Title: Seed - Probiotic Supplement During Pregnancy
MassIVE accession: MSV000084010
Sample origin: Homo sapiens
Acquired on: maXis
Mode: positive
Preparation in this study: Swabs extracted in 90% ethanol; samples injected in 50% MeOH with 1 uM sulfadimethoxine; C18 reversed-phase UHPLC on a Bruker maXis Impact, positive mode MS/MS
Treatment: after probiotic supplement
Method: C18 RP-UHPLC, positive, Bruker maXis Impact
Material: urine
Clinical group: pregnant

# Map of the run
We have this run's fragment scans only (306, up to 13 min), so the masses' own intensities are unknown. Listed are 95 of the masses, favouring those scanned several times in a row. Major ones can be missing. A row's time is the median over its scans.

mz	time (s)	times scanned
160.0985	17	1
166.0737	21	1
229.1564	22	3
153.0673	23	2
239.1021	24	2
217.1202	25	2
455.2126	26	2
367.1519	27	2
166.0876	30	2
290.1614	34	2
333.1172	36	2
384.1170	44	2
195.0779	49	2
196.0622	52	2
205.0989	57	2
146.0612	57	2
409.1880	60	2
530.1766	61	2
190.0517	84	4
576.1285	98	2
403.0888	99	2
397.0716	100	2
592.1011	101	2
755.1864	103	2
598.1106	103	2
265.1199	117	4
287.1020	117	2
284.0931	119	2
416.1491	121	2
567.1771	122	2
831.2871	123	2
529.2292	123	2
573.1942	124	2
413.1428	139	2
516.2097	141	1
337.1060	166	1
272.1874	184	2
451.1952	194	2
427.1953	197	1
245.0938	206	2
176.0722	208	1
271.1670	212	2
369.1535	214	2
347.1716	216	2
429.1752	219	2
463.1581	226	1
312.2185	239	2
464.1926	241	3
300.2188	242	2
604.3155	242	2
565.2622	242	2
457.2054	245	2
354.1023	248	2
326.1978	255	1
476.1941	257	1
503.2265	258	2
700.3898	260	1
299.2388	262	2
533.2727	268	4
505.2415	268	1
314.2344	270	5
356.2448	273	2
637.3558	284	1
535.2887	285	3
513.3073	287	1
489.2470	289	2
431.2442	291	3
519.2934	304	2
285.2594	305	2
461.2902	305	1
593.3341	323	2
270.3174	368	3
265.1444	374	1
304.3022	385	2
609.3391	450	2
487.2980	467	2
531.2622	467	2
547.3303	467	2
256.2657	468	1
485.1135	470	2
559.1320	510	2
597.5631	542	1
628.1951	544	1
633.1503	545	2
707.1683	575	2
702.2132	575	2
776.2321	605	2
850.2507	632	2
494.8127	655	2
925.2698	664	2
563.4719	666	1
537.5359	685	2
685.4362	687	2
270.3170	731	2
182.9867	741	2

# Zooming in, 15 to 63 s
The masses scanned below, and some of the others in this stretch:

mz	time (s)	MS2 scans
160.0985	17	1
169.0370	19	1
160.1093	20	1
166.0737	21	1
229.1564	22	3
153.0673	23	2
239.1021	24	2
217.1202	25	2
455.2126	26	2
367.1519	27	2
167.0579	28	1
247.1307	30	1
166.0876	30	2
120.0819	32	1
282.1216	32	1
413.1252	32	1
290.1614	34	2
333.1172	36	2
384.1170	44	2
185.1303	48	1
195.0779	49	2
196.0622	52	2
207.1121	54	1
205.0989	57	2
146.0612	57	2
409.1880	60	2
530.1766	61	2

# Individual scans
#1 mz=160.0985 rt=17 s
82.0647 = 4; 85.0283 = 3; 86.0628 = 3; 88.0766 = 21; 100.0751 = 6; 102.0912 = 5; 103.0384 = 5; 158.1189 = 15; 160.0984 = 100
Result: Likely formula C7H13NO3 ([M+H]+, ion C7H14NO3+).
Peak assignments:
- 82.0647 = C5H8N+ (C2H6O3 lost)
- 85.0283 = C4H5O2+ (C3H9NO lost)
- 88.0766 = C4H10NO+ (C3H4O2 lost)
- 100.0751 = C5H10NO+ (C2H4O2 lost)
- 102.0912 = C5H12NO+ (C2H2O2 lost)
- 103.0384 = C4H7O3+ (C3H7N lost)
- 160.0984 = C7H14NO3+ (precursor)

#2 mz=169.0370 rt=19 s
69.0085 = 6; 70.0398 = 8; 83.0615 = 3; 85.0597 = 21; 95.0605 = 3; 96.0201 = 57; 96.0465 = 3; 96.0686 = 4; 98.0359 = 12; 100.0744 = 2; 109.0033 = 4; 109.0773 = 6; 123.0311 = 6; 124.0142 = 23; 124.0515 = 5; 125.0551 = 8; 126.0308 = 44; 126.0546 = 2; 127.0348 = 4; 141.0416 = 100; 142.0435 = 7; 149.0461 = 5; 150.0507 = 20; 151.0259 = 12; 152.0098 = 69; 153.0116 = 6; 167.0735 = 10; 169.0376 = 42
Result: C5H4N4O3, [M+H]+: Uric acid or an isomer (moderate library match). O=c1[nH]c(=O)c2[nH]c(=O)[nH]c2[nH]1. Class: Organoheterocyclic compounds > Imidazopyrimidines.
Peak assignments:
- 69.0085 = C2HN2O+
- 96.0201 = C3H2N3O+ (C2H3NO2 lost)
- 98.0359 = C3H4N3O+ (C2HNO2 lost)
- 109.0033 = C4HN2O2+ (CH4N2O lost)
- 123.0311 = C4H3N4O+ (CH2O2 lost)
- 124.0142 = C4H2N3O2+ (CH3NO lost)
- 126.0308 = C4H4N3O2+ (HNCO lost)
- 141.0416 = C4H5N4O2+ (CO lost)
- 151.0259 = C5H3N4O2+ (H2O lost)
- 169.0376 = C5H5N4O3+ (precursor)

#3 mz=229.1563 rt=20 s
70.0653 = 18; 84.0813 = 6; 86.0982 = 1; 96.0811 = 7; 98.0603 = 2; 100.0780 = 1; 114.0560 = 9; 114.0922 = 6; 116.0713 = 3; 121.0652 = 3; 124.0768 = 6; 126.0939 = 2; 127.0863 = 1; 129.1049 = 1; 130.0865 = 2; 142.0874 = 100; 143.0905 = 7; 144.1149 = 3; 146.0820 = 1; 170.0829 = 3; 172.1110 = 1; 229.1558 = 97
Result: [M]+ of C11H21N2O3; best candidate, uncertain: Tmap, CC(C(=O)N1CCCC1C(=O)[O-])[N+](C)(C)C.
Possible structures (probability):
- Tmap, CC(C(=O)N1CCCC1C(=O)[O-])[N+](C)(C)C as [M]+ 0.67
- C[N+](C)(C)CCC(=O)N1CCCC1C(=O)O as [M]+ (in silico) 0.03
- not listed 0.30
Peak assignments:
- 70.0653 = C4H8N+
- 84.0813 = C5H10N+
- 96.0811 = C6H10N+
- 114.0560 = C5H8NO2+
- 114.0922 = C6H12NO+
- 124.0768 = C7H10NO+
- 142.0874 = C7H12NO2+ (C4H9NO lost)
- 229.1558 = C11H21N2O3+ (precursor)

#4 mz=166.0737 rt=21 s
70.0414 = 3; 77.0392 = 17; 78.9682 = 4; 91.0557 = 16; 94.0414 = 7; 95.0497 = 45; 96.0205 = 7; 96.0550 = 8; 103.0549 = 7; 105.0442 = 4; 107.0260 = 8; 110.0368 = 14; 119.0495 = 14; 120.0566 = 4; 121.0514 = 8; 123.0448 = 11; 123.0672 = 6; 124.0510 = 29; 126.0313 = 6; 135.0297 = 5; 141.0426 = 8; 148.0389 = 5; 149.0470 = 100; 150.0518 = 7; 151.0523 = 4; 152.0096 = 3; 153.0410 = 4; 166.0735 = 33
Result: Likely formula C6H7N5O ([M+H]+, ion C6H8N5O+).
Peak assignments:
- 94.0414 = C4H4N3+ (C2H4N2O lost)
- 96.0205 = C3H2N3O+ (C3H6N2 lost)
- 107.0260 = C5H3N2O+ (CH5N3 lost)
- 110.0368 = C4H4N3O+ (C2H4N2 lost)
- 121.0514 = C5H5N4+ (CH3NO lost)
- 123.0672 = C5H7N4+ (HNCO lost)
- 124.0510 = C5H6N3O+ (CH2N2 lost)
- 135.0297 = C5H3N4O+ (CH5N lost)
- 149.0470 = C6H5N4O+ (NH3 lost)
- 166.0735 = C6H8N5O+ (precursor)

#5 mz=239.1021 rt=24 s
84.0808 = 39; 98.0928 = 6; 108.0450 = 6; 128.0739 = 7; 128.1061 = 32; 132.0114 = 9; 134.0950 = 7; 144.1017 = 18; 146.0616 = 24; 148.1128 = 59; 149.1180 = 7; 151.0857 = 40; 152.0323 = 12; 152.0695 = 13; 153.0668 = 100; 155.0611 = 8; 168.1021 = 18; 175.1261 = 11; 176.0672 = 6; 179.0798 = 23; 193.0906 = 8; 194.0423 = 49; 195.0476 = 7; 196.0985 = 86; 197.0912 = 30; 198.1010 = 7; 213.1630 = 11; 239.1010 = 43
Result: Likely formula C9H16N2O4 ([M+Na]+, ion C9H16N2NaO4+). Class: Carboxylic acids and derivatives. A better scan would help confirm this.
Possible structures for C9H16N2O4 [M+Na]+ (probability):
- N-acetyltheanine, CCNC(=O)CCC(NC(C)=O)C(=O)O 0.16
- not listed 0.84
Peak assignments:
- 84.0808 = C5H10N+
- 108.0450 = C6H6NO+
- 134.0950 = C7H13NNa+
- 144.1017 = C7H14NO2+ (C2H2NNaO2 lost)
- 146.0616 = C9H8NO+
- 151.0857 = C6H12N2NaO+ (C3H4O3 lost)
- 152.0323 = C5H7NNaO3+ (C4H9NO lost)
- 152.0695 = C6H11NNaO2+ (C3H5NO2 lost)
- 153.0668 = C7H9N2O2+
- 179.0798 = C7H12N2NaO2+ (C2H4O2 lost)
- 194.0423 = C7H9NNaO4+ (C2H7N lost)
- 197.0912 = C7H14N2NaO3+ (C2H2O lost)
- 239.1010 = C9H16N2NaO4+ (precursor)

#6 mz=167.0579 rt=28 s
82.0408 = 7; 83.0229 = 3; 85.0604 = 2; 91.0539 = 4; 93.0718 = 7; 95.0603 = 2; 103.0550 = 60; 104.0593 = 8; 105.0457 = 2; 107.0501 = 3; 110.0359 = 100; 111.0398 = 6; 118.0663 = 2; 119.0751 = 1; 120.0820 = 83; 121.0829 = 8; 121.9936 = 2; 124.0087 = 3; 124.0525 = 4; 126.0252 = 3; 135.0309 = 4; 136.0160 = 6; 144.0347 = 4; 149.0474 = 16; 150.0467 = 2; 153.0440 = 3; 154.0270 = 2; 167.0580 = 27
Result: Likely 1-Methylxanthine, Cn1c(=O)[nH]c2nc[nH]c2c1=O (C6H6N4O2, [M+H]+).

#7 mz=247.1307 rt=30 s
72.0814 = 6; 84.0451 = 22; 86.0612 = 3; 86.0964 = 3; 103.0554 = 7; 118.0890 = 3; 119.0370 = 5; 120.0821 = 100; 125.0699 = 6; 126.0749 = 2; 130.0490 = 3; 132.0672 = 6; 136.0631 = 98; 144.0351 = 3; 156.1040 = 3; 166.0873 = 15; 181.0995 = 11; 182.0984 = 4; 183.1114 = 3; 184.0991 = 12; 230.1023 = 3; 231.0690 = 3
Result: Likely formula C10H18N2O5 ([M+H]+, ion C10H19N2O5+). Class: Carboxylic acids and derivatives.
Possible structures for C10H18N2O5 [M+H]+ (probability):
- gamma-glutamylvaline, CC(C)C(NC(=O)CCC(N)C(=O)O)C(=O)O 0.27
- 2-amino-5-[[(1S)-1-carboxybutyl]amino]-5-oxopentanoic acid, CCCC(NC(=O)CCC(N)C(=O)O)C(=O)O 0.07
- not listed 0.66
Peak assignments:
- 72.0814 = C4H10N+
- 84.0451 = C4H6NO+
- 103.0554 = C8H7+
- 120.0821 = C8H10N+
- 132.0672 = C5H10NO3+
- 136.0631 = C4H10NO4+
- 166.0873 = C9H12NO2+
- 181.0995 = C9H13N2O2+
- 184.0991 = C9H14NO3+ (CH5NO2 lost)

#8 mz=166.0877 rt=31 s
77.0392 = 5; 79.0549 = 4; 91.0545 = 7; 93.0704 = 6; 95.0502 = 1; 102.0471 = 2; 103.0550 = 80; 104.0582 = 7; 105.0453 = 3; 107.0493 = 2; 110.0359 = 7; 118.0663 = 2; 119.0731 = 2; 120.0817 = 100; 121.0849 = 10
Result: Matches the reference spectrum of Phenylalanine. Formula C9H11NO2, ion [M+H]+, structure NC(Cc1ccccc1)C(=O)O. Regioisomers cannot be ruled out by MS2. Compound class: Carboxylic acids and derivatives.
Peak assignments:
- 79.0549 = C6H7+ (C3H5NO2 lost)
- 91.0545 = C7H7+ benzyl/tropylium
- 93.0704 = C7H9+ (C2H3NO2 lost)
- 95.0502 = C6H7O+ (C3H5NO lost)
- 103.0550 = C8H7+ (CH5NO2 lost)
- 107.0493 = C7H7O+ (C2H5NO lost)
- 118.0663 = C8H8N+ (CH4O2 lost)
- 120.0817 = C8H10N+ phenylalanine immonium

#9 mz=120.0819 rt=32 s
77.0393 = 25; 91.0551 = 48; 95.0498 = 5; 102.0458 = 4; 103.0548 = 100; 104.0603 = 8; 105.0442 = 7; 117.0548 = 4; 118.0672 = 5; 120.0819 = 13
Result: Composition C8H10N+; not identified further.
Peak assignments:
- 77.0393 = C6H5+ (C2H5N lost)
- 91.0551 = C7H7+ (CH3N lost)
- 103.0548 = C8H7+ (NH3 lost)
- 120.0819 = C8H10N+ (precursor)

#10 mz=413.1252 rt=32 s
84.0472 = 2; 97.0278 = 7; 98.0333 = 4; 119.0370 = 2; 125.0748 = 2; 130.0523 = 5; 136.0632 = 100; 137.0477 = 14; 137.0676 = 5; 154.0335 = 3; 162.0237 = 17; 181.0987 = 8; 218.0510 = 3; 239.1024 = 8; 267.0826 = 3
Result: Likely formula C15H20N6O6S ([M+H]+, ion C15H21N6O6S+). Class: 5'-deoxyribonucleosides. A better scan would help confirm this.
Possible structures for C15H20N6O6S [M+H]+ (probability):
- CC(=O)NC(CSCC1OC(n2cnc3c(N)ncnc32)C(O)C1O)C(=O)O (in silico) 0.18
- not listed 0.82
Peak assignments:
- 130.0523 = C5H8NO3+
- 136.0632 = C5H6N5+
- 137.0477 = C5H5N4O+
- 162.0237 = C5H8NO3S+
- 181.0987 = C9H13N2O2+

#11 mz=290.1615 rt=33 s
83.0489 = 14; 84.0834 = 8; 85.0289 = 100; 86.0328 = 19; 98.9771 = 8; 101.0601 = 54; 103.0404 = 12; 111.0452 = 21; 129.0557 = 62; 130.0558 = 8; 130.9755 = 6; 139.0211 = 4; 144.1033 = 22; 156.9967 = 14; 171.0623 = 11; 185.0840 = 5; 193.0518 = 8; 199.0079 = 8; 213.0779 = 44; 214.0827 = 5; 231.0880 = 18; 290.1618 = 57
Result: acylcarnitine; CAR 6:1;O2; C13H23NO6; [M+H]+.
Peak assignments:
- 83.0489 = C5H7O+
- 85.0289 = C4H5O2+
- 101.0601 = C5H9O2+
- 103.0404 = C4H7O3+
- 111.0452 = C6H7O2+
- 129.0557 = C6H9O3+
- 144.1033 = C7H14NO2+
- 185.0840 = C9H13O4+
- 213.0779 = C10H13O5+
- 231.0880 = C10H15O6+ (C3H9N lost)
- 290.1618 = C13H24NO6+ (precursor)

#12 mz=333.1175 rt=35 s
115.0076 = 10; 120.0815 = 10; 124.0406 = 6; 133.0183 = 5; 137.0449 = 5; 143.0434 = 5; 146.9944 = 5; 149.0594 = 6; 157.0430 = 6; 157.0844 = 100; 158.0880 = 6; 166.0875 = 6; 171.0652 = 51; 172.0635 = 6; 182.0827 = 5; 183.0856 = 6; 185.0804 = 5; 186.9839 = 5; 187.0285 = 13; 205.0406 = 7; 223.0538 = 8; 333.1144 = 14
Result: Ion formula probably C12H22NaO9+.
Peak assignments:
- 137.0449 = C4H9O5+
- 146.9944 = C4H3O6+
- 157.0844 = C6H14NaO3+
- 171.0652 = C6H12NaO4+
- 333.1144 = C12H22NaO9+ (precursor)

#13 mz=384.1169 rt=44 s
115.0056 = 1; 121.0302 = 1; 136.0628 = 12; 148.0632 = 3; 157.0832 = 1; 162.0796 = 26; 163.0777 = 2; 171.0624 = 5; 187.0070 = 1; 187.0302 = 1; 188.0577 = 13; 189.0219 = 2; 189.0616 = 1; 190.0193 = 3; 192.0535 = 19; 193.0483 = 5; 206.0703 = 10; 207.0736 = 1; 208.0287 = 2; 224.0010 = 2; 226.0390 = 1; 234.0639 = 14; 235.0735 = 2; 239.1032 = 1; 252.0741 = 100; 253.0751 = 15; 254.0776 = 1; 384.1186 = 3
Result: S-N6-succinyladenosine, C14H17N5O8, [M+H]+, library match (level 2). SMILES O=C(O)CC(Nc1ncnc2c1ncn2C1OC(CO)C(O)C1O)C(=O)O. Class: Nucleosides, nucleotides, and analogues / Purine nucleosides.
Peak assignments:
- 162.0796 = C7H8N5+
- 252.0741 = C9H10N5O4+
- 384.1186 = C14H18N5O8+ (precursor)

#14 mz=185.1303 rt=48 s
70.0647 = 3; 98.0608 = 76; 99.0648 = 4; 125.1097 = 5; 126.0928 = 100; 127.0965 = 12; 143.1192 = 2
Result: Likely N-[3-(2-oxopyrrolidin-1-yl)propyl]acetamide, CC(=O)NCCCN1CCCC1=O (C9H16N2O2, [M+H]+). Class: Pyrrolidines.
Possible structures for C9H16N2O2 [M+H]+ (probability):
- N-[3-(2-oxopyrrolidin-1-yl)propyl]acetamide, CC(=O)NCCCN1CCCC1=O 0.77
- not listed 0.23
Peak assignments:
- 98.0608 = C5H8NO+ (C4H9NO lost)
- 125.1097 = C7H13N2+ (C2H4O2 lost)
- 126.0928 = C7H12NO+ (C2H5NO lost)

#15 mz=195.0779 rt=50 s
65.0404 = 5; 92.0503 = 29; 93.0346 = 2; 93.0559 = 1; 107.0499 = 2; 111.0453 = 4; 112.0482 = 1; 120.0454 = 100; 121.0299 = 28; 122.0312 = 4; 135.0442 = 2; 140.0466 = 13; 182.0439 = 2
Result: Likely 4-Aminohippuric acid, Nc1ccc(C(=O)NCC(=O)O)cc1 (C9H10N2O3, [M+H]+). Class: Benzene and substituted derivatives.
Possible structures for C9H10N2O3 [M+H]+ (probability):
- 4-Aminohippuric acid, Nc1ccc(C(=O)NCC(=O)O)cc1 0.81
- not listed 0.19
Peak assignments:
- 65.0404 = C5H5+
- 92.0503 = C6H6N+
- 111.0453 = C6H7O2+ (C3H4N2O lost)
- 120.0454 = C7H6NO+ (C2H5NO2 lost)
- 121.0299 = C7H5O2+ (C2H6N2O lost)

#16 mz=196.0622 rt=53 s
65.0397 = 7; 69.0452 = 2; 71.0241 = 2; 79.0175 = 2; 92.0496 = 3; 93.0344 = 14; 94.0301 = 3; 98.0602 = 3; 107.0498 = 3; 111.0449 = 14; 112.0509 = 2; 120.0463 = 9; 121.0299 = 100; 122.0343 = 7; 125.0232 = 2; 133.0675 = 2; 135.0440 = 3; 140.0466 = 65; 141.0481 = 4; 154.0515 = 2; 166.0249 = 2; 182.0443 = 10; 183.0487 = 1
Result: Composition C9H10NO4+; not identified further.
Peak assignments:
- 65.0397 = C5H5+
- 93.0344 = C6H5O+
- 111.0449 = C6H7O2+ (C3H3NO2 lost)
- 120.0463 = C7H6NO+ (C2H4O3 lost)
- 121.0299 = C7H5O2+ (C2H5NO2 lost)
- 182.0443 = C8H8NO4+ (CH2 lost)

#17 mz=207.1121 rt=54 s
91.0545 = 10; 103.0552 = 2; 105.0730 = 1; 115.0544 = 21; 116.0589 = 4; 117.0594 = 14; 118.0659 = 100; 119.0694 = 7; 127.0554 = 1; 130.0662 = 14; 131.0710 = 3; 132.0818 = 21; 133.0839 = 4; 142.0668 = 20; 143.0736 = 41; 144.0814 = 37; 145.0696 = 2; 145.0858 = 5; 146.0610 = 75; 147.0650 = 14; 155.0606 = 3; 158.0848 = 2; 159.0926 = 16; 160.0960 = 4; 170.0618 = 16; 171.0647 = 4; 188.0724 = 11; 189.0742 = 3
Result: Ion formula probably C9H16N2NaO2+. Another ion of the same compound would help confirm this. Much of the strong signal is not assigned to this ion.

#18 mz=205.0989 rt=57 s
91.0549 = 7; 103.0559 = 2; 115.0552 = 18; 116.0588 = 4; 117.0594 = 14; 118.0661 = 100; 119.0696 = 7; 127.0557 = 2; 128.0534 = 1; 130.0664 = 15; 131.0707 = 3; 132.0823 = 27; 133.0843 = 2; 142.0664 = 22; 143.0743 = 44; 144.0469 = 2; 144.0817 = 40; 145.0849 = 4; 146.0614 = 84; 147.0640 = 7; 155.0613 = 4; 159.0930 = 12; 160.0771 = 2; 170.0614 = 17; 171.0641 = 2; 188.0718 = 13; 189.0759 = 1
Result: [M+H]+, C11H12N2O2, NC(Cc1c[nH]c2ccccc12)C(=O)O, Tryptophan [level 2]. Class: Indoles and derivatives.
Peak assignments:
- 91.0549 = C7H7+
- 115.0552 = C9H7+ (C2H6N2O2 lost)
- 118.0661 = C8H8N+ (C3H5NO2 lost)
- 127.0557 = C10H7+ (CH6N2O2 lost)
- 130.0664 = C9H8N+ indolylmethyl (quinolinium)
- 132.0823 = C9H10N+ (C2H3NO2 lost)
- 142.0664 = C10H8N+ (CH5NO2 lost)
- 144.0817 = C10H10N+ (CH3NO2 lost)
- 146.0614 = C9H8NO+ (C2H5NO lost)
- 159.0930 = C10H11N2+ tryptophan immonium
- 170.0614 = C11H8NO+ (H2O + NH3 lost)
- 188.0718 = C11H10NO2+ (NH3 lost)

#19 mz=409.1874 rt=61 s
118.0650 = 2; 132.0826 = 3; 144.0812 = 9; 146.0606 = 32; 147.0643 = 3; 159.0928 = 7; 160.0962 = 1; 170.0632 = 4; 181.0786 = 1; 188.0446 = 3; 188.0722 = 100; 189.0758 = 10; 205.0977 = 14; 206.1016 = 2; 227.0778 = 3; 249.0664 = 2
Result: Composition C22H25N4O4+; not identified further. Class: Indoles and derivatives.
Peak assignments:
- 144.0812 = C10H10N+
- 146.0606 = C9H8NO+
- 159.0928 = C10H11N2+
- 188.0722 = C11H10NO2+
- 205.0977 = C11H13N2O2+

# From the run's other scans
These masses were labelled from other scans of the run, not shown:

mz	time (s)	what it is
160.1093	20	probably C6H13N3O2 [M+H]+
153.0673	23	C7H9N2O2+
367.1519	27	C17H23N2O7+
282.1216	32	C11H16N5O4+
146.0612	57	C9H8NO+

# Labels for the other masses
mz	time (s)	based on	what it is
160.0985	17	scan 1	probably C7H13NO3 [M+H]+
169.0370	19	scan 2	tentatively Uric acid or an isomer, C5H4N4O3 [M+H]+
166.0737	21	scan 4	probably C6H7N5O [M+H]+
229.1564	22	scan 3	tentatively Tmap, C11H21N2O3 [M]+
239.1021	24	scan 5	probably C9H16N2O4 [M+Na]+
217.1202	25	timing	probably [M+H]+ of the molecule that gives 239.1021 (C9H16N2O4)
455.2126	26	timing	probably [2M+Na]+ of the molecule that gives 239.1021 (C9H16N2O4)
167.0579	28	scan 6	likely 1-Methylxanthine, C6H6N4O2 [M+H]+
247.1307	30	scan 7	probably C10H18N2O5 [M+H]+
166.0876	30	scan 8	putatively Phenylalanine, C9H11NO2 [M+H]+
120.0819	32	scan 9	C8H10N+
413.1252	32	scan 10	probably C15H20N6O6S [M+H]+
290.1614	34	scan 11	CAR 6:1;O2, C13H23NO6 [M+H]+
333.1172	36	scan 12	tentatively C12H22NaO9+
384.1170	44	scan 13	putatively S-N6-succinyladenosine, C14H17N5O8 [M+H]+
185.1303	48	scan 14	likely N-[3-(2-oxopyrrolidin-1-yl)propyl]acetamide, C9H16N2O2 [M+H]+
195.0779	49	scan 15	likely 4-Aminohippuric acid, C9H10N2O3 [M+H]+
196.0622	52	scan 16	C9H10NO4+
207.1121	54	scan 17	tentatively C9H16N2NaO2+ (the spectrum may be mixed)
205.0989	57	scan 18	putatively Tryptophan, C11H12N2O2 [M+H]+
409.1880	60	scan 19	C22H25N4O4+
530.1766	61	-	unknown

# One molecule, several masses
- At 24 s, 3 masses probably come from one molecule, C9H16N2O4: 239.1021 [M+Na]+, 217.1202 [M+H]+ and 455.2126 [2M+Na]+.